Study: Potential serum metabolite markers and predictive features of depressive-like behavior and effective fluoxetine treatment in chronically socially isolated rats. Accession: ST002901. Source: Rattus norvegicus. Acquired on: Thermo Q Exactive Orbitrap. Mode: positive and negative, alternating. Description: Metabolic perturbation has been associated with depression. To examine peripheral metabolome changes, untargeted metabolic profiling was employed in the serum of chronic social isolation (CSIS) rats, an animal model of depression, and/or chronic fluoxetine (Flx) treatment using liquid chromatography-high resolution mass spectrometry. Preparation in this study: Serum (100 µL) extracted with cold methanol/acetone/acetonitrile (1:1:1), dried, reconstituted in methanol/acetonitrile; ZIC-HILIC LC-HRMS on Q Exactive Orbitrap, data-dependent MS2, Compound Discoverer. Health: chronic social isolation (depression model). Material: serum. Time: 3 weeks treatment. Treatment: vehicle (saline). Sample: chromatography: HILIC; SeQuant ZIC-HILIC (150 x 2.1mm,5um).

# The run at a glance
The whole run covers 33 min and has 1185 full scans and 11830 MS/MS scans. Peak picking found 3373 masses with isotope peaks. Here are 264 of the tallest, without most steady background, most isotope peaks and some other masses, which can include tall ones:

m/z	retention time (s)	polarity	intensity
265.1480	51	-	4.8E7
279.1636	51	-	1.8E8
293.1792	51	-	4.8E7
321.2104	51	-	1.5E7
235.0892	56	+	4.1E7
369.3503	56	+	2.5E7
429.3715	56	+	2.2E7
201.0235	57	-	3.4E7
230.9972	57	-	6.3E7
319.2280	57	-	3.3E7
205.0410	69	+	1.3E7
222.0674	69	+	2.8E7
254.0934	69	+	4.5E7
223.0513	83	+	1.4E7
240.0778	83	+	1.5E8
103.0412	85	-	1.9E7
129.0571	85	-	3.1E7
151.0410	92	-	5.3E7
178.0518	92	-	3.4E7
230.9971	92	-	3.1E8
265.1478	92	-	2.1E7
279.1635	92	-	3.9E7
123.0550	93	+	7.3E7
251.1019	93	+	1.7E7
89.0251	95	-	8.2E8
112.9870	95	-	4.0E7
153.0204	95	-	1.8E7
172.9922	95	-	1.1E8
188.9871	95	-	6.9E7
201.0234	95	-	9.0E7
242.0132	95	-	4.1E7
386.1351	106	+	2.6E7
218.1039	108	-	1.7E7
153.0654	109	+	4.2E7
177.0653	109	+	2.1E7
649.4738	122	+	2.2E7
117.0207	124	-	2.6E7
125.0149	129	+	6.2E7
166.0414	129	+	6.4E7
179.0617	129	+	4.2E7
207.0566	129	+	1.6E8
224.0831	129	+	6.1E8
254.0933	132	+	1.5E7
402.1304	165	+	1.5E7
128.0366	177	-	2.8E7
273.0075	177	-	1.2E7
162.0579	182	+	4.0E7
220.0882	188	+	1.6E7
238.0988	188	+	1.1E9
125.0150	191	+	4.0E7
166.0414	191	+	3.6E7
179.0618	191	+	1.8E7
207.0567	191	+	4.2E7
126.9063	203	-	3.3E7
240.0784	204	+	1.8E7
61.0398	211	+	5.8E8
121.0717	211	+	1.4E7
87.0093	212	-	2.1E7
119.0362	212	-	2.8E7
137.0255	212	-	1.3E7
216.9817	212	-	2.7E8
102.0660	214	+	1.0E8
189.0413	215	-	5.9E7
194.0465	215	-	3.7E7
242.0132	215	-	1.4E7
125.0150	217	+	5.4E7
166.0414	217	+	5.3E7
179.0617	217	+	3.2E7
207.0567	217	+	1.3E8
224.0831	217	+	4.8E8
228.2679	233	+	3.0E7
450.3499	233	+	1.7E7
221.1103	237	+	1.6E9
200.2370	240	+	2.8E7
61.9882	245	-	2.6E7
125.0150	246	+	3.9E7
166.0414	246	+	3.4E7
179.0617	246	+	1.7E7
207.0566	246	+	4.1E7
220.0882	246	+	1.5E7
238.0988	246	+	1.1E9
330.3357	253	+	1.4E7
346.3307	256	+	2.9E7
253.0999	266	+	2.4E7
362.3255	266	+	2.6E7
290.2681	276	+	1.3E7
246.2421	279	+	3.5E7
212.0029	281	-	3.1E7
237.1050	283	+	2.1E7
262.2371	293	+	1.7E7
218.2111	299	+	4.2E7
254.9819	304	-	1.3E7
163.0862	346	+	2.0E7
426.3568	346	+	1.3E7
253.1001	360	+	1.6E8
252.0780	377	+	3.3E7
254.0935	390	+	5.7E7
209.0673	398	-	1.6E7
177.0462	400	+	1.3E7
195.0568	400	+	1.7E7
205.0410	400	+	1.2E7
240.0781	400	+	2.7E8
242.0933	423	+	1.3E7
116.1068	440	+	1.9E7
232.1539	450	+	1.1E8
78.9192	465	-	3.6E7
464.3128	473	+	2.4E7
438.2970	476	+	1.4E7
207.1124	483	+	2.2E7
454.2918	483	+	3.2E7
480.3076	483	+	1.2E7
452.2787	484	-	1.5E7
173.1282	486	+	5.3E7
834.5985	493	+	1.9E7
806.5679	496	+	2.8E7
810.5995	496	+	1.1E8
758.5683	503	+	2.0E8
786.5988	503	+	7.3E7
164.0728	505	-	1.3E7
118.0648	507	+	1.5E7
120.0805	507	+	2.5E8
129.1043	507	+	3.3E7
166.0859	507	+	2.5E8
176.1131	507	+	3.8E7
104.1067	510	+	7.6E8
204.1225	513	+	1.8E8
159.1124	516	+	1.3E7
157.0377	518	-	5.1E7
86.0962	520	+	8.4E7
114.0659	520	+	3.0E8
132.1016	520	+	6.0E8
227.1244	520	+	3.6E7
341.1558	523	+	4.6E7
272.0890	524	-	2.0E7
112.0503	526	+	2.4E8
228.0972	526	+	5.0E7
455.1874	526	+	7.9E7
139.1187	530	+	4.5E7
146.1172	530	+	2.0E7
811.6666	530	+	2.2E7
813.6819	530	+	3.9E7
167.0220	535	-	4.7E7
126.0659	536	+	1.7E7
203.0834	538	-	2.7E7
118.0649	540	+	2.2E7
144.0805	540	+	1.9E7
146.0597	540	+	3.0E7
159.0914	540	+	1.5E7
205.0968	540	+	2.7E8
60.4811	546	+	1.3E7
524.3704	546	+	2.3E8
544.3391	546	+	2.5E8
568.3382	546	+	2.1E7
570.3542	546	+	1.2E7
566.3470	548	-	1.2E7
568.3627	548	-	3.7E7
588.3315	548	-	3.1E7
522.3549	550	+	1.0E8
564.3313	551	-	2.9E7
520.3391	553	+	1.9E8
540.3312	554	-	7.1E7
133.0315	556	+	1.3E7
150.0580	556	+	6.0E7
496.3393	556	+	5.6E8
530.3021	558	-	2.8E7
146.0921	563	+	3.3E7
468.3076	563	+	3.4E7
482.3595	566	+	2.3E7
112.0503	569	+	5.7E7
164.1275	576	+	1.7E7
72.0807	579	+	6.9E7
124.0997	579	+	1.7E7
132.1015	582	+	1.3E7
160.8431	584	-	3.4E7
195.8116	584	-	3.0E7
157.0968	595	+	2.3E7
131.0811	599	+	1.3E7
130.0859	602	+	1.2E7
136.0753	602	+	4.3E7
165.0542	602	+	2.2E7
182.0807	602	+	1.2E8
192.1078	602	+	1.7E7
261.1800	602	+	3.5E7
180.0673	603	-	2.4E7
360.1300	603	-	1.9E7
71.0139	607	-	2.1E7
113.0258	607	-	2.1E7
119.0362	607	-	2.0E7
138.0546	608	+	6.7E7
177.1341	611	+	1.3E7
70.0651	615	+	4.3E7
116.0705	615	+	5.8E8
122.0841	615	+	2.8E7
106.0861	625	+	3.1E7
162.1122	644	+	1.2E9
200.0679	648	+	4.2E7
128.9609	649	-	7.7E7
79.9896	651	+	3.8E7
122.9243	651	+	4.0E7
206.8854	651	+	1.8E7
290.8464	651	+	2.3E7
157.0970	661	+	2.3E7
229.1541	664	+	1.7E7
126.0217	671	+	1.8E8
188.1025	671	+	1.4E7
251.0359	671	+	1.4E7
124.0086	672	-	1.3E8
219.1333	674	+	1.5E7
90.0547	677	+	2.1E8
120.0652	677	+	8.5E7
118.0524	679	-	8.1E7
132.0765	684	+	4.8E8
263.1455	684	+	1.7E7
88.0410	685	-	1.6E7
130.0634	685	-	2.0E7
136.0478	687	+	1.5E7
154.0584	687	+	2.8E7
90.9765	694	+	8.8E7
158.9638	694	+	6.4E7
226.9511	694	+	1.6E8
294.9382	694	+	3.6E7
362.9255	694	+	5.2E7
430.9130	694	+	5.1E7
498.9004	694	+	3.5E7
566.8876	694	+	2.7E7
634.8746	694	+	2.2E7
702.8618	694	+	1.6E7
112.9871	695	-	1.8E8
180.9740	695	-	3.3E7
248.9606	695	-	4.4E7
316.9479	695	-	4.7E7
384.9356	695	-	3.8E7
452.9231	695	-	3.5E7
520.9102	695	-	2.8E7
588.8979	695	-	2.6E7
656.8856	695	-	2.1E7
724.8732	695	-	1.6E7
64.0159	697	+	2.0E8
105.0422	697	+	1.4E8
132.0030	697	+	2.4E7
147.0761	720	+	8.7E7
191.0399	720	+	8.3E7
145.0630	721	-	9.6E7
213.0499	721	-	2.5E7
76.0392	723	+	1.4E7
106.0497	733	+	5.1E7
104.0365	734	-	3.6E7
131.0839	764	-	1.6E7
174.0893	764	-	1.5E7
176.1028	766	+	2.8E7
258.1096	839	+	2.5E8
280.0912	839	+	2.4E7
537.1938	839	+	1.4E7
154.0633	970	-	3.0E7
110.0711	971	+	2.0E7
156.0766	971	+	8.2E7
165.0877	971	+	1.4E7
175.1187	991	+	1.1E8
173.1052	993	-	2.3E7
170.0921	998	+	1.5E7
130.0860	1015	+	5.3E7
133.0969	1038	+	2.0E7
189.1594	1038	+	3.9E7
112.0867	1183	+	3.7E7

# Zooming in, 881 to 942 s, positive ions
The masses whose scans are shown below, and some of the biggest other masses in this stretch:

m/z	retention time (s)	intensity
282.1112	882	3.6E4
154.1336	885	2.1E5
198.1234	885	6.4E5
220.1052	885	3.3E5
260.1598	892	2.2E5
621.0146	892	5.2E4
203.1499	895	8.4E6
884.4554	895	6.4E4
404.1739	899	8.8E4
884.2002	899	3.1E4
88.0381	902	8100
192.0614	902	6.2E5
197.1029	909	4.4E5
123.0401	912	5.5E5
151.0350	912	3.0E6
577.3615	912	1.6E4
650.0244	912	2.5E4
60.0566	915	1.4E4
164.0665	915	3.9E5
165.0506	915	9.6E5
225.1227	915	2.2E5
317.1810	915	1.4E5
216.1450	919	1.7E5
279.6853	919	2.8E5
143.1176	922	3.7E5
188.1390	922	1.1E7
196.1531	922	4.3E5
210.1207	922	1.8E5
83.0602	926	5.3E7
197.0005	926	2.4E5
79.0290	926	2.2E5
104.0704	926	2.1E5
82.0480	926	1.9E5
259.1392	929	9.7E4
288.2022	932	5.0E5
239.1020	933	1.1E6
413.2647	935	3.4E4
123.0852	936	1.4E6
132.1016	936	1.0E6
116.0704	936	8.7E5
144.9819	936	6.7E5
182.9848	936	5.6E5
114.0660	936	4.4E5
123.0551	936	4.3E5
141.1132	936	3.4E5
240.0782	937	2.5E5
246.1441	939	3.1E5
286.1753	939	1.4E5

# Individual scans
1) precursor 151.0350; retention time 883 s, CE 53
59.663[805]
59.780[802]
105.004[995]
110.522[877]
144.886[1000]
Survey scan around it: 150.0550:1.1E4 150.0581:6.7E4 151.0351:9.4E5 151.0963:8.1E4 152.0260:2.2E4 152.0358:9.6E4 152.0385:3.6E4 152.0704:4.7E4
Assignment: Likely magnesium adduct ion: MgC5H7N2O2+. This scan alone may not settle the call.

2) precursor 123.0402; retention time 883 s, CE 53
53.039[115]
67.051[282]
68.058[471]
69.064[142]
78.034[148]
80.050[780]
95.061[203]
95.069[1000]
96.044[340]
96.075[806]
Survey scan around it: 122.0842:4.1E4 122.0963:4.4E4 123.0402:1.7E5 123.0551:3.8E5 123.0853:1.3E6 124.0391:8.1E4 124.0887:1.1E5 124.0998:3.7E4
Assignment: Not annotated. The spectrum may be mixed.

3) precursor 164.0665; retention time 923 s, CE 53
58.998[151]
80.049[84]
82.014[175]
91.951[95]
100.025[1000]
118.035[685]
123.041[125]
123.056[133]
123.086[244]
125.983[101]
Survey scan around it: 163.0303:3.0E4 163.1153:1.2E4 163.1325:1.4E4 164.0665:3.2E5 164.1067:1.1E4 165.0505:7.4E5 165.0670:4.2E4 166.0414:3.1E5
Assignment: Likely magnesium adduct ion: MgC6H10N3O+.

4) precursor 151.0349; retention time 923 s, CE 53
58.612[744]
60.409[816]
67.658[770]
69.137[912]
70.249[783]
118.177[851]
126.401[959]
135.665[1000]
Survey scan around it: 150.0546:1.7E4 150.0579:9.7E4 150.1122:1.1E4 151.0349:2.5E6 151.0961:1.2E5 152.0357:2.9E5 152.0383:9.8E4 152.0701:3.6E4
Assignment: Likely magnesium adduct ion: MgC5H7N2O2+. This scan alone may not settle the call.

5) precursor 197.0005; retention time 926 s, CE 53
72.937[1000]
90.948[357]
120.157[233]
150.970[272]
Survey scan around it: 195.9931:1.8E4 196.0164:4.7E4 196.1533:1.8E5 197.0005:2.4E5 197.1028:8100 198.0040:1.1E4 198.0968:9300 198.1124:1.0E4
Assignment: Reads as inorganic or metal-containing ion.

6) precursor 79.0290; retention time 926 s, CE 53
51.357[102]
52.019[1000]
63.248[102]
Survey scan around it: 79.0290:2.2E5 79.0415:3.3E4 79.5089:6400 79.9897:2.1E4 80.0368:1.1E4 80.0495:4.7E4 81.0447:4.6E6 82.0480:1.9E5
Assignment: Ion C4H3N2+, likely [M+H]+ of C4H2N2; structure open. This scan alone may not settle the call.
Fragment ions:
52.019 C3H2N+ (loss of HCN)

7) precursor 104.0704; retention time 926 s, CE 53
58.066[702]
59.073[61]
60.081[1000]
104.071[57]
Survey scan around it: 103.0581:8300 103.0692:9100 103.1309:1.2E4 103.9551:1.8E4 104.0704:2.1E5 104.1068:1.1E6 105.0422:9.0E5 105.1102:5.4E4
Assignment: Ion C4H10NO2+, likely [M+H]+ of C4H9NO2; structure open. The spectrum may be mixed.
Fragment ions:
58.066 C3H8N+ (loss of CH2O2)
60.081 C3H10N+ (loss of CO2)
104.071 C4H10NO2+ (precursor)

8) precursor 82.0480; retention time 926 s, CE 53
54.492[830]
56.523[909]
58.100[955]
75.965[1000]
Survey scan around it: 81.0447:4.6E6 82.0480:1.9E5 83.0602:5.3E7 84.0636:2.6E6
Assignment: The ion is C4H5N2+. What was isolated is the M+1 isotope of that ion.

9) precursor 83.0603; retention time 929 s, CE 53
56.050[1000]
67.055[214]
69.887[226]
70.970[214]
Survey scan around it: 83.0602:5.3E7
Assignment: Ion C4H7N2+, likely [M+H]+ of C4H6N2; structure open.
Fragment ions:
56.050 C3H6N+ (loss of HCN)
Candidates for C4H6N2 [M+H]+, with the chance of each:
Fomepizole, Cc1cn[nH]c1, p=0.40
1-Methylimidazole, Cn1ccnc1, p=0.11
4-methylimidazole, Cc1cnc[nH]1, p=0.05
something else, p=0.44

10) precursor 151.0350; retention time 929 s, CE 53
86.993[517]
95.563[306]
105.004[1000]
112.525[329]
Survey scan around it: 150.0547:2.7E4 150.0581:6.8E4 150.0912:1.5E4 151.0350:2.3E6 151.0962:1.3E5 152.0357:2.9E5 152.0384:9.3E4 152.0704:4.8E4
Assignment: Likely magnesium adduct ion: MgC5H7N2O2+. This scan alone may not settle the call.

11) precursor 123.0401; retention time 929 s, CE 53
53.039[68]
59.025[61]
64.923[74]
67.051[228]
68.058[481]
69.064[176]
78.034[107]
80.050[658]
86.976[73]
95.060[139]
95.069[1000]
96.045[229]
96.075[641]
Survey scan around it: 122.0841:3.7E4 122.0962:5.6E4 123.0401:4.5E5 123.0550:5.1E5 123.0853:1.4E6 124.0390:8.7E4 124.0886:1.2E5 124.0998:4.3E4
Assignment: No confident match or formula. The spectrum may be mixed.

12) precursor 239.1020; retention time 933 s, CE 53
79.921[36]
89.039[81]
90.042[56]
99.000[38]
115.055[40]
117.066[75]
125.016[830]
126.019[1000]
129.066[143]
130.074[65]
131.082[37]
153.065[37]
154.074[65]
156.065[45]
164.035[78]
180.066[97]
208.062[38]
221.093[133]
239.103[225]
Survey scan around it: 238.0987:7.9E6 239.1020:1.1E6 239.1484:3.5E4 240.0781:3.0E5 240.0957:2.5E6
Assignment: The ion is C13H17ClNO+. What was isolated is the M+1 isotope of that ion.

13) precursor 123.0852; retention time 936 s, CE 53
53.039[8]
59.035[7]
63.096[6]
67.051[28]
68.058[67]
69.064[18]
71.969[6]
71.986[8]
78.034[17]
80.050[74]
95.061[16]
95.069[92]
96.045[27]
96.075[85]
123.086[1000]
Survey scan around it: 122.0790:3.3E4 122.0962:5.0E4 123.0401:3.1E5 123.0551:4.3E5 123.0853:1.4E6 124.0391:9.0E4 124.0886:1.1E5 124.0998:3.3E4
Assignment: Precursor loses HCN to 96.075.

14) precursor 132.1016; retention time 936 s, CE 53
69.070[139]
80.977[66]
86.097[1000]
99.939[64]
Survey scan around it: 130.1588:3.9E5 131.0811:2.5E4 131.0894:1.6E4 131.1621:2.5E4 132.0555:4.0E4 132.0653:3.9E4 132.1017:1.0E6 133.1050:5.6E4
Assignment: Ion C6H14NO2+, likely [M+H]+ of C6H13NO2; structure open. Class: Carboxylic acids and derivatives.
Fragment ions:
69.070 C5H9+ (loss of CH5NO2)
86.097 C5H12N+ (loss of CH2O2)

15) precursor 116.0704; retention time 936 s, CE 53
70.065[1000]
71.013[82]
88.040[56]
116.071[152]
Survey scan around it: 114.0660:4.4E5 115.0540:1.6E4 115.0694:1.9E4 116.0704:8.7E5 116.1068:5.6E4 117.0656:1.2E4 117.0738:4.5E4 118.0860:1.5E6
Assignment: Ion C5H10NO2+, likely [M+H]+ of C5H9NO2; structure open. Class: Carboxylic acids and derivatives.
Fragment ions:
70.065 C4H8N+ (loss of CH2O2)
71.013 C3H3O2+ (loss of C2H7N)
88.040 C3H6NO2+ (loss of C2H4)
116.071 C5H10NO2+ (precursor)
Candidates for C5H9NO2 [M+H]+, with the chance of each:
Proline, O=C(O)C1CCCN1, p=0.41
something else, p=0.59

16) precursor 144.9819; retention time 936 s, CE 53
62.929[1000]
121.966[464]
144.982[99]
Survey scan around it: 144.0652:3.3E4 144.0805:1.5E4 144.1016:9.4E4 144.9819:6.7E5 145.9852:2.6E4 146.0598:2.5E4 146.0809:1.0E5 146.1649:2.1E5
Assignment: Reads as inorganic or metal-containing ion.

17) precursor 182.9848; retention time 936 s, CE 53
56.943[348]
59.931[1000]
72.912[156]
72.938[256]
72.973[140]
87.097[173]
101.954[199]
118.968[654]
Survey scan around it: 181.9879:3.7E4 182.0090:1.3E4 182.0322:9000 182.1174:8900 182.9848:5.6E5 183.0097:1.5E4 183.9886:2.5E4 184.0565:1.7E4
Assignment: Reads as inorganic or metal-containing ion.

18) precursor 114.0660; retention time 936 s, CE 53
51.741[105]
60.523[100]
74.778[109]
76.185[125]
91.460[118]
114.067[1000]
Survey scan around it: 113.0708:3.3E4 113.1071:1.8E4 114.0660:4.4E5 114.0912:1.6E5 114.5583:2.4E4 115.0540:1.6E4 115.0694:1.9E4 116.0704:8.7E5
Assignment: The ion is C4H8N3O+. This scan alone may not settle the call.

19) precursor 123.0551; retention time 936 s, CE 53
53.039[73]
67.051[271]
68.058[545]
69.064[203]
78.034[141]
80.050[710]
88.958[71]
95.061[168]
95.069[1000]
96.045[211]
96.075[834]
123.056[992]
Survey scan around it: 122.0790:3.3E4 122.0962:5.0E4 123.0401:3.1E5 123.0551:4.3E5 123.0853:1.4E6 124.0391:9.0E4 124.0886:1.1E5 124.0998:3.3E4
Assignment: The ion is C6H7N2O+. The spectrum may be mixed.

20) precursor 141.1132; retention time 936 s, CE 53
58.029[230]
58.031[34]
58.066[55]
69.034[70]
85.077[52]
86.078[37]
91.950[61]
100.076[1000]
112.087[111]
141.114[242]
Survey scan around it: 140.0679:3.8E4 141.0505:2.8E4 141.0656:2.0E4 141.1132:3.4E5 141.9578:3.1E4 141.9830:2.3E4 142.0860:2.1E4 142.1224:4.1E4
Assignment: The ion is C6H13N4+. Some main peaks are unassigned, so the spectrum may be mixed.

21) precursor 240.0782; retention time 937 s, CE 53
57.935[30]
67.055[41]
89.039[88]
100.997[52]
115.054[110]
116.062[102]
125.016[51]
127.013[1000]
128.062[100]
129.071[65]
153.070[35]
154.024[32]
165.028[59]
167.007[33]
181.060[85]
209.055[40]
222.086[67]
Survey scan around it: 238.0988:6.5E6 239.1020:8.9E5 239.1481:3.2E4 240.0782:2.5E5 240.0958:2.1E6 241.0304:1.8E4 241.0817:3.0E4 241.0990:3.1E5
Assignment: Ion formula probably C12H15ClNO2+. This spectrum alone may not be enough to confirm it. Some main peaks are unassigned, so the spectrum may be mixed. The spectrum may be mixed.

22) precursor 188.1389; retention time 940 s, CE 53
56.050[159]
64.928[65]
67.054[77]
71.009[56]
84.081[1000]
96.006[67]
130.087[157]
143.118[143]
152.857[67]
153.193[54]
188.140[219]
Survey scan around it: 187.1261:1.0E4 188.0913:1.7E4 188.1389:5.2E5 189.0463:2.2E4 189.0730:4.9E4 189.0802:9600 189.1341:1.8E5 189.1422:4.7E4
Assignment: Tentatively NIL, CC(=N)NCCCCC(N)C(=O)O (C8H17N3O2, [M+H]+). Class: Carboxylic acids and derivatives.
Fragment ions:
56.050 C3H6N+
67.054 C5H7+
84.081 C5H10N+
130.087 C6H12NO2+ (loss of C2H6N2)
143.118 C7H15N2O+ (loss of CH3NO)
188.140 C8H18N3O2+ (precursor)
Candidates for C8H17N3O2 [M+H]+, with the chance of each:
NIL, CC(=N)NCCCCC(N)C(=O)O, p=0.57
something else, p=0.43

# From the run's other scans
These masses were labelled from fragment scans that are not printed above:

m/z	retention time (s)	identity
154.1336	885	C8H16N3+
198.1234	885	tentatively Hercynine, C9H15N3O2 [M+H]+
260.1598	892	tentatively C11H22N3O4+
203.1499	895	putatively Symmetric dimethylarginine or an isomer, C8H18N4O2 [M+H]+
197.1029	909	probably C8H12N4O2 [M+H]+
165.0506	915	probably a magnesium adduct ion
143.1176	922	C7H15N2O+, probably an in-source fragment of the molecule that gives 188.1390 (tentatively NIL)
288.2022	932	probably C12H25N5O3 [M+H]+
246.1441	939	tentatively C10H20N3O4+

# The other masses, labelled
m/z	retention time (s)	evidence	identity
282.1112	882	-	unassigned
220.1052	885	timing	probably [M+Na]+ of the molecule that gives 198.1234 (tentatively Hercynine)
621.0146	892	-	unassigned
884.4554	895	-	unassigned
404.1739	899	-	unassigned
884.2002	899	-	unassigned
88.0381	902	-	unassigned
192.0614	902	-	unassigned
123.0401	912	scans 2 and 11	unassigned
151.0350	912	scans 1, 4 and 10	probably a magnesium adduct ion
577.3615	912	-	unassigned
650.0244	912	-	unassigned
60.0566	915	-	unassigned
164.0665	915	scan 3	probably a magnesium adduct ion
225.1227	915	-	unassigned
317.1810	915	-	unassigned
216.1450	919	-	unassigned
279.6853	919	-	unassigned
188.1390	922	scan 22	tentatively NIL, C8H17N3O2 [M+H]+
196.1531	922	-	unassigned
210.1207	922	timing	probably [M+Na]+ of the molecule that gives 188.1390 (tentatively NIL)
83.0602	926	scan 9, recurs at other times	probably C4H6N2 [M+H]+ (perhaps background, or a peak's tail)
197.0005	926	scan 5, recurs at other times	probably an inorganic or metal-containing ion (perhaps background, or a peak's tail)
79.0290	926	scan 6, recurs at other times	probably C4H2N2 [M+H]+ (perhaps background, or a peak's tail)
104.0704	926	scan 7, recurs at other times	probably C4H9NO2 [M+H]+ (the spectrum may be mixed) (perhaps background, or a peak's tail)
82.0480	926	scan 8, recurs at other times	perhaps an isotope peak of C4H5N2+ (perhaps background, or a peak's tail)
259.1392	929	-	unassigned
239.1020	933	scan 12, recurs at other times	perhaps an isotope peak of C13H17ClNO+ (perhaps background, or a peak's tail)
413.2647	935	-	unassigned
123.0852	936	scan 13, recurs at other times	unassigned (perhaps background, or a peak's tail)
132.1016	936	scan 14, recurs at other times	probably C6H13NO2 [M+H]+ (perhaps background, or a peak's tail)
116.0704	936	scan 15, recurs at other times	probably C5H9NO2 [M+H]+ (perhaps background, or a peak's tail)
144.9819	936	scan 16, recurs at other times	probably an inorganic or metal-containing ion (perhaps background, or a peak's tail)
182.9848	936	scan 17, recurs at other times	probably an inorganic or metal-containing ion (perhaps background, or a peak's tail)
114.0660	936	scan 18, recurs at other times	probably C4H8N3O+ (perhaps background, or a peak's tail)
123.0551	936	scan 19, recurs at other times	probably C6H7N2O+ (the spectrum may be mixed) (perhaps background, or a peak's tail)
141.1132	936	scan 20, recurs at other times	probably C6H13N4+ (the spectrum may be mixed) (perhaps background, or a peak's tail)
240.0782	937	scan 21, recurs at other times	tentatively C12H15ClNO2+ (the spectrum may be mixed) (perhaps background, or a peak's tail)
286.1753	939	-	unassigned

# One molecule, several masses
- At 885 s, 2 masses probably come from one molecule, tentatively Hercynine (C9H15N3O2): 198.1234 [M+H]+ and 220.1052 [M+Na]+.
- At 922 s, 3 masses probably come from one molecule, tentatively NIL (C8H17N3O2): 188.1390 [M+H]+, 210.1207 [M+Na]+ and 143.1176 fragment.